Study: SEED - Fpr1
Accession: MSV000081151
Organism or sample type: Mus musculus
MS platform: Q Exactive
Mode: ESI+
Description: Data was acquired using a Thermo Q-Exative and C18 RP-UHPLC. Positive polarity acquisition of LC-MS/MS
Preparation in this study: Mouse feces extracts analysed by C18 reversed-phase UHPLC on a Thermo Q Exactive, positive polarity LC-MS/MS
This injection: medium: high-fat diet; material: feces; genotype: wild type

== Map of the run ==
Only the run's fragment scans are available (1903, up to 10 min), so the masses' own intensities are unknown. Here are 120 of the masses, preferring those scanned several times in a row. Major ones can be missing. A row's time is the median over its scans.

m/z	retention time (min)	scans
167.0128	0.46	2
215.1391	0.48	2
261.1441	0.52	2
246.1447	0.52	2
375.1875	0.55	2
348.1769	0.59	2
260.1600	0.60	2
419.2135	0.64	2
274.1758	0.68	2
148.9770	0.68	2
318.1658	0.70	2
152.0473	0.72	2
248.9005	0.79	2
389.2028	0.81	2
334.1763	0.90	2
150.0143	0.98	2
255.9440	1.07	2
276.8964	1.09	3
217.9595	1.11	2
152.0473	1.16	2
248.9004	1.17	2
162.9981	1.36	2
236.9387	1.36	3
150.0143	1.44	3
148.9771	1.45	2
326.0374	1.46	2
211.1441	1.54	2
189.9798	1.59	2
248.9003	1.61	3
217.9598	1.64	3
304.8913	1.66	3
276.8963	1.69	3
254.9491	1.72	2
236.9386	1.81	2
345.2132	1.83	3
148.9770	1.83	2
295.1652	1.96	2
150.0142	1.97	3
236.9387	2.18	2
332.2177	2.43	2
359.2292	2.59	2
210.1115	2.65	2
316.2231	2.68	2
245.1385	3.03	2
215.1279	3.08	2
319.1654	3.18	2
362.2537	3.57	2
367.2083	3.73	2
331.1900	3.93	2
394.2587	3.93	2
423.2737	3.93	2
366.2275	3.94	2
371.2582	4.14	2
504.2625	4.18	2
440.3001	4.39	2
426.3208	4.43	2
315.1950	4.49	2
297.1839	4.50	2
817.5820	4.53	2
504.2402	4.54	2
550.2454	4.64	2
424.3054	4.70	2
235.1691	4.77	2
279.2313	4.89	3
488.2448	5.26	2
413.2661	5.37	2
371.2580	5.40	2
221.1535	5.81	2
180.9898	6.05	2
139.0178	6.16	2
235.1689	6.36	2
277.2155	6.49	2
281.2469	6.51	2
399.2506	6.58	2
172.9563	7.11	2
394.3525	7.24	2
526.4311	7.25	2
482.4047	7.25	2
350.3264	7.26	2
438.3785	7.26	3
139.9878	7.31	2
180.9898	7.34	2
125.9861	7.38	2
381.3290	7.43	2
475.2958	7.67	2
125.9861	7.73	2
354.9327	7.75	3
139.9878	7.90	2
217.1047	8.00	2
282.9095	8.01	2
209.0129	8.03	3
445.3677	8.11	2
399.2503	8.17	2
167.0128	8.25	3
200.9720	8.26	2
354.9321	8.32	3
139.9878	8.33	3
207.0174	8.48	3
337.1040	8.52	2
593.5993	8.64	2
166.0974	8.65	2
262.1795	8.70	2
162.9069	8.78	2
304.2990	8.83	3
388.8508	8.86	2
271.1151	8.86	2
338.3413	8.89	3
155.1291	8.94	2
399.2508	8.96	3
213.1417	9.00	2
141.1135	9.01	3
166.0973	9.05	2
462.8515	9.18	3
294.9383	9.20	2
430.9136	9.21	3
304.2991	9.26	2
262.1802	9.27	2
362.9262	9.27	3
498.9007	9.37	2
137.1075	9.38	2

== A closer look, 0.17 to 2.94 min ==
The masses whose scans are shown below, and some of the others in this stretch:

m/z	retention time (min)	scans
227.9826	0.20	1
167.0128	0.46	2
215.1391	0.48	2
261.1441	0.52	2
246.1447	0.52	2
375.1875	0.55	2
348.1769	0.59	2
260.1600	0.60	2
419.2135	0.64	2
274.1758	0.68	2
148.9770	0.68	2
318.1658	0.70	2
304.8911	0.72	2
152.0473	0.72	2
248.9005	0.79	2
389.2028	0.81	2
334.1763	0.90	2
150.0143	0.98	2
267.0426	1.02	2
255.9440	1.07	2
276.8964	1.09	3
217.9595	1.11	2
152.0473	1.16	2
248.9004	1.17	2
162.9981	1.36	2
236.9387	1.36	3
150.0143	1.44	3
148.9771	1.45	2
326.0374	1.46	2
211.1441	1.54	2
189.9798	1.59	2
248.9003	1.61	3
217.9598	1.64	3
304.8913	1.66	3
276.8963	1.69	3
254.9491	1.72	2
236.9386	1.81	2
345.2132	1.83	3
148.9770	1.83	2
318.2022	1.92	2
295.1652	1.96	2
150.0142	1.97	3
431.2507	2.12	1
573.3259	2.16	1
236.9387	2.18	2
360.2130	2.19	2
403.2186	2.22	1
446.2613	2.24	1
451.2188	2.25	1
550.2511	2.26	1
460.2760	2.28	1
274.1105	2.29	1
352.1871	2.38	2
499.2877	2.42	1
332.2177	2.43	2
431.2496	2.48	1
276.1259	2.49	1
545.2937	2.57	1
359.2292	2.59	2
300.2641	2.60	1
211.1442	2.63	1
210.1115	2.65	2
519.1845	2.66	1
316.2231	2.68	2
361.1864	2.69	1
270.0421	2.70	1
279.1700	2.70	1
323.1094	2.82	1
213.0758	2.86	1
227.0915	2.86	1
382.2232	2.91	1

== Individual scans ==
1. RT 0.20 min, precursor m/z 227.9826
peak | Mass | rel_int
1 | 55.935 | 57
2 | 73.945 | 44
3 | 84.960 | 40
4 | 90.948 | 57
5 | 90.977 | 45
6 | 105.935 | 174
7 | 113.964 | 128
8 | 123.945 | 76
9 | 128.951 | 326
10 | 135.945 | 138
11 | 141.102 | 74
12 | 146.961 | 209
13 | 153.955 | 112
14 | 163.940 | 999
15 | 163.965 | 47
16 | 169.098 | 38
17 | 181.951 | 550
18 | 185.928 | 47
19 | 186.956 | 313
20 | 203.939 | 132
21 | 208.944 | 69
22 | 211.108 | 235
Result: Reads as inorganic or metal-containing ion. Estimated probability 0.80.

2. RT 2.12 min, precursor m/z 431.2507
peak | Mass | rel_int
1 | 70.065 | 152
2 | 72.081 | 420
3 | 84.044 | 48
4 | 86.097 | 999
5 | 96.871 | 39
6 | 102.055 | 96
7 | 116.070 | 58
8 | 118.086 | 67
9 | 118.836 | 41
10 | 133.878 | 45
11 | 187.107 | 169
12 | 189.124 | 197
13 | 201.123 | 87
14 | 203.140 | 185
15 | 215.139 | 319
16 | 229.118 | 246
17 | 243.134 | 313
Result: [M+H]+ of C19H34N4O7; a weak lead is CCC(C)C(N)C(=O)NC(C)C(=O)NC(C(=O)NC(CCC(=O)O)C(=O)O)C(C)C or something close to it. Estimated probability 0.51.
Assigned peaks: 243.134 C11H19N2O4+ (C8H16N2O3 lost); 229.118 C10H17N2O4+; 215.139 C10H19N2O3+; 203.140 C9H19N2O3+; 201.123 C9H17N2O3+; 189.124 C8H17N2O3+; 187.107 C8H15N2O3+; 118.086 C5H12NO2+; 116.070 C5H10NO2+; 102.055 C4H8NO2+; 86.097 C5H12N+; 84.044 C4H6NO+; 72.081 C4H10N+; 70.065 C4H8N+

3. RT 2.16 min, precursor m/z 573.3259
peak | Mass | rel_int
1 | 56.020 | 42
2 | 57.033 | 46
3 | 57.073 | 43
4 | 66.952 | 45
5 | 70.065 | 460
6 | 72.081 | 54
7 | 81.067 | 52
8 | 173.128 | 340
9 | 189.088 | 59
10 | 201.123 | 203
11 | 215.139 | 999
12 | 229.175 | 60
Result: Small ions: 173.128 C8H17N2O2+, 72.081 C4H10N+, 70.065 C4H8N+. Possible markers: 70.065 (proline immonium).

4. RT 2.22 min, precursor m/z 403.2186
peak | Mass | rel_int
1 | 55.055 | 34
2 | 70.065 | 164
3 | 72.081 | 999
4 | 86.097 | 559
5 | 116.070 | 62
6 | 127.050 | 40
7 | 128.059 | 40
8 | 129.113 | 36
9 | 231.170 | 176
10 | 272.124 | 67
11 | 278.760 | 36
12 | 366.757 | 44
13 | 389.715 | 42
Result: C17H31N4O7+; most likely C17H30N4O7 as [M+H]+. No structure assigned. Estimated probability 0.95.
Assigned peaks: 272.124 C11H18N3O5+ (C6H13NO2 lost); 231.170 C11H23N2O3+ (C6H8N2O4 lost); 116.070 C5H10NO2+; 86.097 C5H12N+; 72.081 C4H10N+; 70.065 C4H8N+

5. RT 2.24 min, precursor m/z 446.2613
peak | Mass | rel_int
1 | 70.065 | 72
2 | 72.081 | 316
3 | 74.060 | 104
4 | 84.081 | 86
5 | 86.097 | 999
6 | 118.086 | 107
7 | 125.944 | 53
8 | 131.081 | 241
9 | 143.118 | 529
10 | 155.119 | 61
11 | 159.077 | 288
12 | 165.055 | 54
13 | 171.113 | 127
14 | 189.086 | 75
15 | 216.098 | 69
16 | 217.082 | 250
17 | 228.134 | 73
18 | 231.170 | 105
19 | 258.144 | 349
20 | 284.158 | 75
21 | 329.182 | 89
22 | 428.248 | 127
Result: C19H36N5O7+; most likely C19H35N5O7 as [M+H]+. No structure assigned. Estimated probability 0.97.
Assigned peaks: 329.182 C14H25N4O5+ (C5H11NO2 lost); 258.144 C11H20N3O4+ (C8H16N2O3 lost); 231.170 C11H23N2O3+; 228.134 C10H18N3O3+; 217.082 C8H13N2O5+; 216.098 C8H14N3O4+; 189.086 C7H13N2O4+; 171.113 C8H15N2O2+; 165.055 C9H9O3+; 159.077 C6H11N2O3+; 155.119 C8H15N2O+; 143.118 C7H15N2O+; 131.081 C5H11N2O2+; 118.086 C5H12NO2+; 86.097 C5H12N+; 84.081 C5H10N+; 74.060 C3H8NO+; 72.081 C4H10N+; 70.065 C4H8N+

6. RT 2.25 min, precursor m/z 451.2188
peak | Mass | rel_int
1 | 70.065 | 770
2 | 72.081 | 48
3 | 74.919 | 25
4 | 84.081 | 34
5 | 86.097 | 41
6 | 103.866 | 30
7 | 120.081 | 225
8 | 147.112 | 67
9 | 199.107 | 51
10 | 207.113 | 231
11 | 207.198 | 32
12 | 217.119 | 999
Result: Composition C21H31N4O7+; not identified further. Estimated probability 0.99. Class: Polypeptides.
Assigned peaks: 217.119 C9H17N2O4+; 207.113 C11H15N2O2+; 147.112 C6H15N2O2+; 120.081 C8H10N+; 86.097 C5H12N+; 72.081 C4H10N+; 70.065 C4H8N+

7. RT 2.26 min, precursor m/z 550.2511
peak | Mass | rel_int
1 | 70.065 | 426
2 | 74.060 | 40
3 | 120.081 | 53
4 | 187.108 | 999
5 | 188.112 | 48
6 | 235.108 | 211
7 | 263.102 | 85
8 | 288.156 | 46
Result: Composition C25H36N5O9+; not identified further. Estimated probability 0.97. Class: Polypeptides.
Assigned peaks: 288.156 C12H22N3O5+; 263.102 C13H15N2O4+; 235.108 C12H15N2O3+; 187.108 C8H15N2O3+; 120.081 C8H10N+; 74.060 C3H8NO+; 70.065 C4H8N+

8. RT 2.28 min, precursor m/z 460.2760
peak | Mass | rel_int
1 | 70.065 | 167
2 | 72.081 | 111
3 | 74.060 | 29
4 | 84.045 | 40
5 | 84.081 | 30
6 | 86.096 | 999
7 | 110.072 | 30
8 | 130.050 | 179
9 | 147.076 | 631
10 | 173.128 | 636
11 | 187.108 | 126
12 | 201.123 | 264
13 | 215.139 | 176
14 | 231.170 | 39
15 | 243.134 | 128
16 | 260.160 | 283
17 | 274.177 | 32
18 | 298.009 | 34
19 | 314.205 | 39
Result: C20H38N5O7+; most likely C20H37N5O7 as [M+H]+. No structure assigned. Estimated probability 0.97.
Assigned peaks: 260.160 C11H22N3O4+; 243.134 C11H19N2O4+; 215.139 C10H19N2O3+; 201.123 C9H17N2O3+; 187.108 C8H15N2O3+; 173.128 C8H17N2O2+; 147.076 C5H11N2O3+; 130.050 C5H8NO3+; 86.096 C5H12N+; 84.045 C4H6NO+; 72.081 C4H10N+; 70.065 C4H8N+

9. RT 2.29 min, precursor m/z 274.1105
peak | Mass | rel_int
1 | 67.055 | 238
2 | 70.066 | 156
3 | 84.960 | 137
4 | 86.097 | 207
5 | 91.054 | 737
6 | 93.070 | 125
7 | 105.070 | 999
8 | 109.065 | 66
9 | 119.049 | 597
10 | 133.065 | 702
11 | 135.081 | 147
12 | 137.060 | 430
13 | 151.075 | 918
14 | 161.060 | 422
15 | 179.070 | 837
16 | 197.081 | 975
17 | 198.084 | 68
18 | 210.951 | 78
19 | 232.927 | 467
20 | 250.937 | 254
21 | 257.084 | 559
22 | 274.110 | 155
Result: Best ion formula, uncertain: C12H20NO4S+. Estimated probability 0.80.
Assigned peaks: 274.110 C12H20NO4S+ precursor; 257.084 C12H17O4S+ (NH3 lost); 197.081 C10H13O4+ (C2H7NS lost); 179.070 C10H11O3+; 161.060 C10H9O2+; 151.075 C9H11O2+ (C3H9NO2S lost); 137.060 C8H9O2+ (C4H11NO2S lost); 135.081 C9H11O+ (C3H9NO3S lost); 133.065 C9H9O+; 119.049 C8H7O+; 109.065 C7H9O+ (C5H11NO3S lost); 105.070 C8H9+ (C4H11NO4S lost); 93.070 C7H9+ (C5H11NO4S lost); 91.054 C7H7+ (C5H13NO4S lost); 67.055 C5H7+

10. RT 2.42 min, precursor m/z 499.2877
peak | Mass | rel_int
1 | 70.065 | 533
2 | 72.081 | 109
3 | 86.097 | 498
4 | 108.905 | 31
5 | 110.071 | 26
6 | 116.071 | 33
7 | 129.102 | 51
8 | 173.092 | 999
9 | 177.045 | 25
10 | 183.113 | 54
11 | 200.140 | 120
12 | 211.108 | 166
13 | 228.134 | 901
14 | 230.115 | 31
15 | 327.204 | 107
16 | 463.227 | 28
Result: C22H39N6O7+; most likely C22H38N6O7 as [M+H]+. No structure assigned. Estimated probability 0.95. Class: Polypeptides.
Assigned peaks: 327.204 C15H27N4O4+ (C7H12N2O3 lost); 228.134 C10H18N3O3+; 211.108 C10H15N2O3+; 200.140 C9H18N3O2+; 183.113 C9H15N2O2+; 173.092 C7H13N2O3+; 129.102 C6H13N2O+; 86.097 C5H12N+; 72.081 C4H10N+; 70.065 C4H8N+

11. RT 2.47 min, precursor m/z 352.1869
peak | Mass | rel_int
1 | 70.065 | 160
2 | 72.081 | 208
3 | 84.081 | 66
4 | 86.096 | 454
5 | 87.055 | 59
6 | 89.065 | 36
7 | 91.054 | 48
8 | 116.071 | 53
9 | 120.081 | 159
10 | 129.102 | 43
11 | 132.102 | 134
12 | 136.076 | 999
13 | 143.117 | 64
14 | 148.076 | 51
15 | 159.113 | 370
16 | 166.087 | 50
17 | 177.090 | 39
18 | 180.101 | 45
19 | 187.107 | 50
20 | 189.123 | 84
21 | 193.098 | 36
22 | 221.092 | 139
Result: C17H26N3O5+; most likely C17H25N3O5 as [M+H]+. No structure assigned. Estimated probability 0.96.
Assigned peaks: 221.092 C11H13N2O3+ (C6H13NO2 lost); 189.123 C8H17N2O3+ (C9H9NO2 lost); 187.107 C8H15N2O3+ (C9H11NO2 lost); 166.087 C9H12NO2+ (C8H14N2O3 lost); 159.113 C7H15N2O2+ (C10H11NO3 lost); 148.076 C9H10NO+; 143.117 C7H15N2O+; 136.076 C8H10NO+; 132.102 C6H14NO2+; 129.102 C6H13N2O+; 120.081 C8H10N+; 116.071 C5H10NO2+; 91.054 C7H7+; 87.055 C3H7N2O+; 86.096 C5H12N+; 84.081 C5H10N+; 72.081 C4H10N+; 70.065 C4H8N+
Possible structures for C17H25N3O5 [M+H]+ (probability): Gly-Tyr-Ile, CCC(C)C(NC(=O)C(Cc1ccc(O)cc1)NC(=O)CN)C(=O)O 11%; Gly-Tyr-Leu, CC(C)CC(NC(=O)C(Cc1ccc(O)cc1)NC(=O)CN)C(=O)O 10%; something else 79%

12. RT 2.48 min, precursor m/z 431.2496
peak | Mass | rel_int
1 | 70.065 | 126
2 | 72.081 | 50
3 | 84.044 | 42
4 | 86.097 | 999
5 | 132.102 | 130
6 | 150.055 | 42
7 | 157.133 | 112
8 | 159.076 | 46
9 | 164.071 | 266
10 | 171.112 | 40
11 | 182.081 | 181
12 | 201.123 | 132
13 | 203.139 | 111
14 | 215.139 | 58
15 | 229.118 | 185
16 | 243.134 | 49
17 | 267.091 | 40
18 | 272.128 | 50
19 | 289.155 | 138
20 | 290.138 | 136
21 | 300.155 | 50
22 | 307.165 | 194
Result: C19H35N4O7+; most likely C19H34N4O7 as [M+H]+. No structure assigned. Estimated probability 0.92.
Assigned peaks: 307.165 C16H23N2O4+; 300.155 C13H22N3O5+ (C6H13NO2 lost); 290.138 C16H20NO4+; 289.155 C16H21N2O3+; 272.128 C16H18NO3+; 243.134 C11H19N2O4+ (C8H16N2O3 lost); 229.118 C10H17N2O4+; 215.139 C10H19N2O3+; 203.139 C9H19N2O3+; 201.123 C9H17N2O3+; 182.081 C9H12NO3+; 164.071 C9H10NO2+; 159.076 C6H11N2O3+; 157.133 C8H17N2O+; 150.055 C8H8NO2+; 132.102 C6H14NO2+; 86.097 C5H12N+; 84.044 C4H6NO+; 72.081 C4H10N+; 70.065 C4H8N+

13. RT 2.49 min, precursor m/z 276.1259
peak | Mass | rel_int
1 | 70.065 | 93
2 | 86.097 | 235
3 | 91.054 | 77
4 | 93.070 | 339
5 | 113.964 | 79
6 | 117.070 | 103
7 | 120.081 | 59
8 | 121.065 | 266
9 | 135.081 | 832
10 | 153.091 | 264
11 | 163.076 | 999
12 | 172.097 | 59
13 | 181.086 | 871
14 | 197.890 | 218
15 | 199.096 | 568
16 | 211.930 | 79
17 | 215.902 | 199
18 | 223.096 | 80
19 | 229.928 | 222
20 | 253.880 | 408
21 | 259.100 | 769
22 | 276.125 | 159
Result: Composition C12H22NO4S+; not identified further. Estimated probability 0.99.
Assigned peaks: 276.125 C12H22NO4S+ precursor; 259.100 C12H19O4S+ (NH3 lost); 199.096 C10H15O4+ (C2H7NS lost); 181.086 C10H13O3+; 172.097 C8H14NO3+ (C4H8OS lost); 163.076 C10H11O2+; 153.091 C9H13O2+ (C3H9NO2S lost); 135.081 C9H11O+; 121.065 C8H9O+; 117.070 C9H9+; 93.070 C7H9+ (C5H13NO4S lost); 91.054 C7H7+

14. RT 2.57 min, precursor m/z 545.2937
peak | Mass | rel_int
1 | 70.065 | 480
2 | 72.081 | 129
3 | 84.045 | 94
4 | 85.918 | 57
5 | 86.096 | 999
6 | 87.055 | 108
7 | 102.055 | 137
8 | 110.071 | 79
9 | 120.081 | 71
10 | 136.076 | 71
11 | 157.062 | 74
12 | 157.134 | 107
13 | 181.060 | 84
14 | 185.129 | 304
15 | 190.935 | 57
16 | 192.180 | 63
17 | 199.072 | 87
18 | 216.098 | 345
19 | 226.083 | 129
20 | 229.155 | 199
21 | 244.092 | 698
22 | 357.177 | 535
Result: C23H41N6O9+; most likely C23H40N6O9 as [M+H]+. No structure assigned. Estimated probability 0.91. Class: Carboxylic acids and derivatives.
Assigned peaks: 357.177 C15H25N4O6+ (C8H16N2O3 lost); 244.092 C9H14N3O5+; 229.155 C11H21N2O3+; 226.083 C9H12N3O4+; 216.098 C8H14N3O4+; 199.072 C8H11N2O4+; 185.129 C9H17N2O2+; 181.060 C8H9N2O3+; 157.134 C8H17N2O+; 157.062 C6H9N2O3+; 136.076 C8H10NO+; 120.081 C8H10N+; 110.071 C5H8N3+; 102.055 C4H8NO2+; 87.055 C3H7N2O+; 86.096 C5H12N+; 84.045 C4H6NO+; 72.081 C4H10N+; 70.065 C4H8N+

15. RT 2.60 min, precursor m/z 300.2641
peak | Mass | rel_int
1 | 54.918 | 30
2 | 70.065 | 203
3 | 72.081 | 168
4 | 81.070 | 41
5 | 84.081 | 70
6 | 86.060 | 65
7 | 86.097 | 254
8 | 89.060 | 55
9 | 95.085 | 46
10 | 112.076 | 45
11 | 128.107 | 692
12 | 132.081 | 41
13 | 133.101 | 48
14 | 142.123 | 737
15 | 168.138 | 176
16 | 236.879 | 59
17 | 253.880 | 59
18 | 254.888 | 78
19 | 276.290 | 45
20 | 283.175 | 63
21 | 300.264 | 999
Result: Composition C16H34N3O2+; not identified further. Estimated probability 0.92.
Assigned peaks: 300.264 C16H34N3O2+ precursor; 168.138 C10H18NO+ (C6H16N2O lost); 142.123 C8H16NO+ (C8H18N2O lost); 133.101 C10H13+; 132.081 C9H10N+; 128.107 C7H14NO+ (C9H20N2O lost); 112.076 C6H10NO+ (C10H24N2O lost); 95.085 C7H11+; 86.097 C5H12N+; 86.060 C4H8NO+; 84.081 C5H10N+; 81.070 C6H9+; 72.081 C4H10N+; 70.065 C4H8N+

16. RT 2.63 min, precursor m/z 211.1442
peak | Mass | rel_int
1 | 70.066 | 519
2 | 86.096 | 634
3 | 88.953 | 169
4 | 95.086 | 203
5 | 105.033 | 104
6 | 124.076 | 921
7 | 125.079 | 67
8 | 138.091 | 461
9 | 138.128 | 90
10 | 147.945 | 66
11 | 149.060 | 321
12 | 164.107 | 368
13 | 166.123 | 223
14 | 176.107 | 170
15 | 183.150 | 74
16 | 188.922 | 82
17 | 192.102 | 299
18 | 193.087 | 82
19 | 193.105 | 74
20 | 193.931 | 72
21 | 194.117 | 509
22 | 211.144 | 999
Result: Composition C11H19N2O2+; not identified further. Estimated probability 0.99.
Assigned peaks: 211.144 C11H19N2O2+ precursor; 194.117 C11H16NO2+ (NH3 lost); 176.107 C11H14NO+ (H2O + NH3 lost); 166.123 C10H16NO+ (CH3NO lost); 164.107 C10H14NO+ (CH5NO lost); 138.128 C9H16N+ (C2H3NO2 lost); 138.091 C8H12NO+ (C3H7NO lost); 124.076 C7H10NO+ (C4H9NO lost); 105.033 C7H5O+; 95.086 C7H11+ (C4H8N2O2 lost); 86.096 C5H12N+ (C6H7NO2 lost); 70.066 C4H8N+ (C7H11NO2 lost)
Possible structures for C11H18N2O2 [M+H]+ (probability): Cyclo(proline-leucine), CC(C)CC1NC(=O)C2CCCN2C1=O 7%; 3-cyclopropyl-6-ethyl-1,6-dimethylpiperazine-2,5-dione, CCC1(C)C(=O)NC(C2CC2)C(=O)N1C 3%; something else 90%

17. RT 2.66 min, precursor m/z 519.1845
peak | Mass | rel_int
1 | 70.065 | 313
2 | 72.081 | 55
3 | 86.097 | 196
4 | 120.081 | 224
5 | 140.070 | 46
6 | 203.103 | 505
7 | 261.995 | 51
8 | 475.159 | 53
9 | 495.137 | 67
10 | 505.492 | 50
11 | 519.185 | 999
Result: Small ions: 120.081 C8H10N+, 86.097 C5H12N+, 72.081 C4H10N+, 70.065 C4H8N+. Possible markers: 120.081 (phenylalanine immonium), 86.097 (leucine or isoleucine immonium), 70.065 (proline immonium).

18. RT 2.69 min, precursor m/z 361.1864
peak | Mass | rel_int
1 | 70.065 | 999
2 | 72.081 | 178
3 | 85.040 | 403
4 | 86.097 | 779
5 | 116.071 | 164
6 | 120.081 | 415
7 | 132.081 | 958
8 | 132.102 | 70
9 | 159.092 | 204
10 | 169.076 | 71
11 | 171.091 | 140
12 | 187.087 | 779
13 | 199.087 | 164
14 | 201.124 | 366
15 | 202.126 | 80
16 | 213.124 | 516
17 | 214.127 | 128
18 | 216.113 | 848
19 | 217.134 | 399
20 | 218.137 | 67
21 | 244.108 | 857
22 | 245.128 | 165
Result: Best ion formula, uncertain: C18H25N4O4+. Estimated probability 0.55.
Assigned peaks: 245.128 C14H17N2O2+ (C4H8N2O2 lost); 244.108 C13H14N3O2+ (C5H11NO2 lost); 217.134 C13H17N2O+ (C5H8N2O3 lost); 216.113 C12H14N3O+ (C6H11NO3 lost); 213.124 C10H17N2O3+ (C8H8N2O lost); 201.124 C9H17N2O3+ (C9H8N2O lost); 199.087 C12H11N2O+ (C6H14N2O3 lost); 187.087 C11H11N2O+ (C7H14N2O3 lost); 171.091 C11H11N2+ (C7H14N2O4 lost); 169.076 C11H9N2+ (C7H16N2O4 lost); 159.092 C10H11N2+; 132.102 C6H14NO2+; 132.081 C9H10N+; 120.081 C8H10N+; 116.071 C5H10NO2+; 86.097 C5H12N+; 85.040 C3H5N2O+; 72.081 C4H10N+; 70.065 C4H8N+
Possible structures for C18H24N4O4 [M+H]+ (probability): CC(C)C(NC(=O)C(Cc1c[nH]c2ccccc12)NC(=O)CN)C(=O)O 21%; CC(C)C(NC(=O)CNC(=O)C(N)Cc1c[nH]c2ccccc12)C(=O)O 4%; something else 75%

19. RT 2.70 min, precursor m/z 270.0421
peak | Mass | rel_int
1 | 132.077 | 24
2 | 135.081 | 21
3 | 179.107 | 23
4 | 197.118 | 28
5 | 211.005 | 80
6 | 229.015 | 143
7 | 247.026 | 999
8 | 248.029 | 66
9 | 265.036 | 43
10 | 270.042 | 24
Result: Reads as metal adduct ion. Estimated probability 0.51.

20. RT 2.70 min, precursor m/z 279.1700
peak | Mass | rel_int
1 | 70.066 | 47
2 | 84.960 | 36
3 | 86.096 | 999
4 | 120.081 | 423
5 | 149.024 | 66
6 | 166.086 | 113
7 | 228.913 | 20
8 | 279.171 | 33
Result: Level 2: H-Leu-Phe-OH | C15H22N2O3 | [M+H]+ | NC(CC(C)C)C(=O)NC(Cc1ccccc1)C(=O)O Regioisomers cannot be ruled out by MS2. (Organic acids and derivatives / Carboxylic acids and derivatives).
Assigned peaks: 279.171 C15H23N2O3+ precursor; 166.086 C9H12NO2+ (C6H11NO lost); 149.024 C8H5O3+ (C7H18N2 lost); 120.081 C8H10N+ (C7H13NO3 lost); 86.096 C5H12N+ (C10H11NO3 lost); 70.066 C4H8N+

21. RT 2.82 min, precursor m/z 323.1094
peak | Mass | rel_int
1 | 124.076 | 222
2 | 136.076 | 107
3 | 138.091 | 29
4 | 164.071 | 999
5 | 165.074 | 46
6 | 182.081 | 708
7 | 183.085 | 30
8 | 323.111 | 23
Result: Small ions: 136.076 C8H10NO+.

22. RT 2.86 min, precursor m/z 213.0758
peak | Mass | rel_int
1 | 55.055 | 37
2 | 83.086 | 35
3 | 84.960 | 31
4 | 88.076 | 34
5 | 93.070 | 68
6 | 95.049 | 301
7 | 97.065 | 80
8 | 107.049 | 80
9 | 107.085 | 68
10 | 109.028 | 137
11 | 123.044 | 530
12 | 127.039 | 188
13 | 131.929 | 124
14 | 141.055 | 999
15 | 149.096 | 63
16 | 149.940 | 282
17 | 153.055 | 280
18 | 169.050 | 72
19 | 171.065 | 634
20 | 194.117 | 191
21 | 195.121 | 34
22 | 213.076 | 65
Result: C10H13O5+; most likely C10H12O5 as [M+H]+. No structure assigned. Estimated probability 0.75.
Assigned peaks: 213.076 C10H13O5+ precursor; 171.065 C8H11O4+ (C2H2O lost); 169.050 C8H9O4+ (C2H4O lost); 153.055 C8H9O3+ (C2H4O2 lost); 141.055 C7H9O3+ (C3H4O2 lost); 127.039 C6H7O3+ (C4H6O2 lost); 123.044 C7H7O2+ (C3H6O3 lost); 109.028 C6H5O2+ (C4H8O3 lost); 107.085 C8H11+ (C2H2O5 lost); 107.049 C7H7O+ (C3H6O4 lost); 97.065 C6H9O+ (C4H4O4 lost); 95.049 C6H7O+ (C4H6O4 lost); 93.070 C7H9+ (C3H4O5 lost)

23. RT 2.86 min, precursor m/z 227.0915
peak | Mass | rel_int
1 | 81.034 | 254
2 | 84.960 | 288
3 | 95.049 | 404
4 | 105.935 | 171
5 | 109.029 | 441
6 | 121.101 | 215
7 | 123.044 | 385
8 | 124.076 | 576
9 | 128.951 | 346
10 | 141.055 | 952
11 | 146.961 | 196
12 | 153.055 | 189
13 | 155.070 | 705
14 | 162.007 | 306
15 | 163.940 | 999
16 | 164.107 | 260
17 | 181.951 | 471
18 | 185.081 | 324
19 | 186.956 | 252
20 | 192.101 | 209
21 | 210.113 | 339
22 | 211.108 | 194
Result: Best ion formula, uncertain: C11H15O5+. This spectrum alone may not be enough to confirm it. Some main peaks are unassigned, so the spectrum may be mixed.

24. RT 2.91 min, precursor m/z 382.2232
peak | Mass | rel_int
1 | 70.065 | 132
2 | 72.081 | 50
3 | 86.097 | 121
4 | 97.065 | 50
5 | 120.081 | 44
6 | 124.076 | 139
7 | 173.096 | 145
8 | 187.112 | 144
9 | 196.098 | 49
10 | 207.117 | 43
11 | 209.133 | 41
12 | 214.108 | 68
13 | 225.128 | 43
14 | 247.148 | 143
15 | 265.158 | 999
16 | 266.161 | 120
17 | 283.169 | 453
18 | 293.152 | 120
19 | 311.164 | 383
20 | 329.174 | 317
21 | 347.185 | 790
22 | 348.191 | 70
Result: C20H32NO6+; most likely C20H28O6 as [M+NH4]+. No structure assigned. Estimated probability 0.92.
Assigned peaks: 347.185 C20H27O5+ (H2O + NH3 lost); 329.174 C20H25O4+ (2 H2O + NH3 lost); 311.164 C20H23O3+; 283.169 C19H23O2+; 265.158 C19H21O+; 247.148 C19H19+; 214.108 C10H16NO4+ (C10H16O2 lost); 209.133 C16H17+; 207.117 C16H15+; 196.098 C10H14NO3+ (C10H18O3 lost); 187.112 C13H15O+ (C7H17NO5 lost); 173.096 C12H13O+; 97.065 C6H9O+

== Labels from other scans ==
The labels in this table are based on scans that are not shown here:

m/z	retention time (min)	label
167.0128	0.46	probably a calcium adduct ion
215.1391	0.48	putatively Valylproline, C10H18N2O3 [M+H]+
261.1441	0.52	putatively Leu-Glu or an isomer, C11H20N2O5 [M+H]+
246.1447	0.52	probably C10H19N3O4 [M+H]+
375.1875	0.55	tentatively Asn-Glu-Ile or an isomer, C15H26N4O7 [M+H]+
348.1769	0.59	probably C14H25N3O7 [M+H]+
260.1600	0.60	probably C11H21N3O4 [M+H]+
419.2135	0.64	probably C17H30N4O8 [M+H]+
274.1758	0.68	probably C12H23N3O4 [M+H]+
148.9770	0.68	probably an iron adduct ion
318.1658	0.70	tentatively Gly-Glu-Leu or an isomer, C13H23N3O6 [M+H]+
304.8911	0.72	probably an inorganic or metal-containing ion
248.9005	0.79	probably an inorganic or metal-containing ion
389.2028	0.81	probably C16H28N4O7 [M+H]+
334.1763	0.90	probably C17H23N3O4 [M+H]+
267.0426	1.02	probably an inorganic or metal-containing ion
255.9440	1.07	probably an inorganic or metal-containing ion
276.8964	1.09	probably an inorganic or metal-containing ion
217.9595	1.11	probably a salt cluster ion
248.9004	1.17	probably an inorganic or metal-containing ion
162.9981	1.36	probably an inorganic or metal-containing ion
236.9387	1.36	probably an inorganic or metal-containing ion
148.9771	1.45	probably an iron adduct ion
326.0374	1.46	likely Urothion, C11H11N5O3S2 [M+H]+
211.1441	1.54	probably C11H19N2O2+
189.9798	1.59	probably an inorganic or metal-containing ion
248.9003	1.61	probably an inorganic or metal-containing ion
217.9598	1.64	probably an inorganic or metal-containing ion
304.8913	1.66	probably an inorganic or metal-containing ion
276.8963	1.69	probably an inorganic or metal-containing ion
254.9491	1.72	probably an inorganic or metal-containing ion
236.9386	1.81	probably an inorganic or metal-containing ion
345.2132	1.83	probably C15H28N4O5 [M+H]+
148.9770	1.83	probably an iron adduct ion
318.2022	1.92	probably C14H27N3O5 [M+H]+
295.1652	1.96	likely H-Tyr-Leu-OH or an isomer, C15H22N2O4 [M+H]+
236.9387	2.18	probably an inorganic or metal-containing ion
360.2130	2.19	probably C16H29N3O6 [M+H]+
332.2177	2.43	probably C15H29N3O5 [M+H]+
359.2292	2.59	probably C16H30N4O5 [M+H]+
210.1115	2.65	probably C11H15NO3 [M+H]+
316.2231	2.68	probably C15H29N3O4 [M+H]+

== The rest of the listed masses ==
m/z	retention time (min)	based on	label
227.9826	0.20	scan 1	probably an inorganic or metal-containing ion
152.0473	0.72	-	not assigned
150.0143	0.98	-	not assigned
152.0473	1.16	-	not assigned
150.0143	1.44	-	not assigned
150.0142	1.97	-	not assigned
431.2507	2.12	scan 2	tentatively CCC(C)C(N)C(=O)NC(C)C(=O)NC(C(=O)NC(CCC(=O)O)C(=O)O)C(C)C or an isomer, C19H34N4O7 [M+H]+
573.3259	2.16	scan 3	not assigned
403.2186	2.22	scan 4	probably C17H30N4O7 [M+H]+
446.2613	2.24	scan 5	probably C19H35N5O7 [M+H]+
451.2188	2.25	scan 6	C21H31N4O7+
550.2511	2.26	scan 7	C25H36N5O9+
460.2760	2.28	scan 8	probably C20H37N5O7 [M+H]+
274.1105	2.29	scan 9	tentatively C12H20NO4S+
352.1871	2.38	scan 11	probably C17H25N3O5 [M+H]+
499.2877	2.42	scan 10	probably C22H38N6O7 [M+H]+
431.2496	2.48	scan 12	probably C19H34N4O7 [M+H]+
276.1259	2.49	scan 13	C12H22NO4S+
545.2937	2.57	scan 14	probably C23H40N6O9 [M+H]+
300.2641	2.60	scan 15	C16H34N3O2+
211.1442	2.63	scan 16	C11H19N2O2+
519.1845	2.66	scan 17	not assigned
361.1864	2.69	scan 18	tentatively C18H25N4O4+
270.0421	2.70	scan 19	probably a metal adduct ion
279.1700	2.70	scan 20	putatively H-Leu-Phe-OH or an isomer, C15H22N2O3 [M+H]+
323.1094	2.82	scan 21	not assigned
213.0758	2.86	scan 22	probably C10H12O5 [M+H]+
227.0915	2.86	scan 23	tentatively C11H15O5+ (the spectrum may be mixed)
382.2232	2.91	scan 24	probably C20H28O6 [M+NH4]+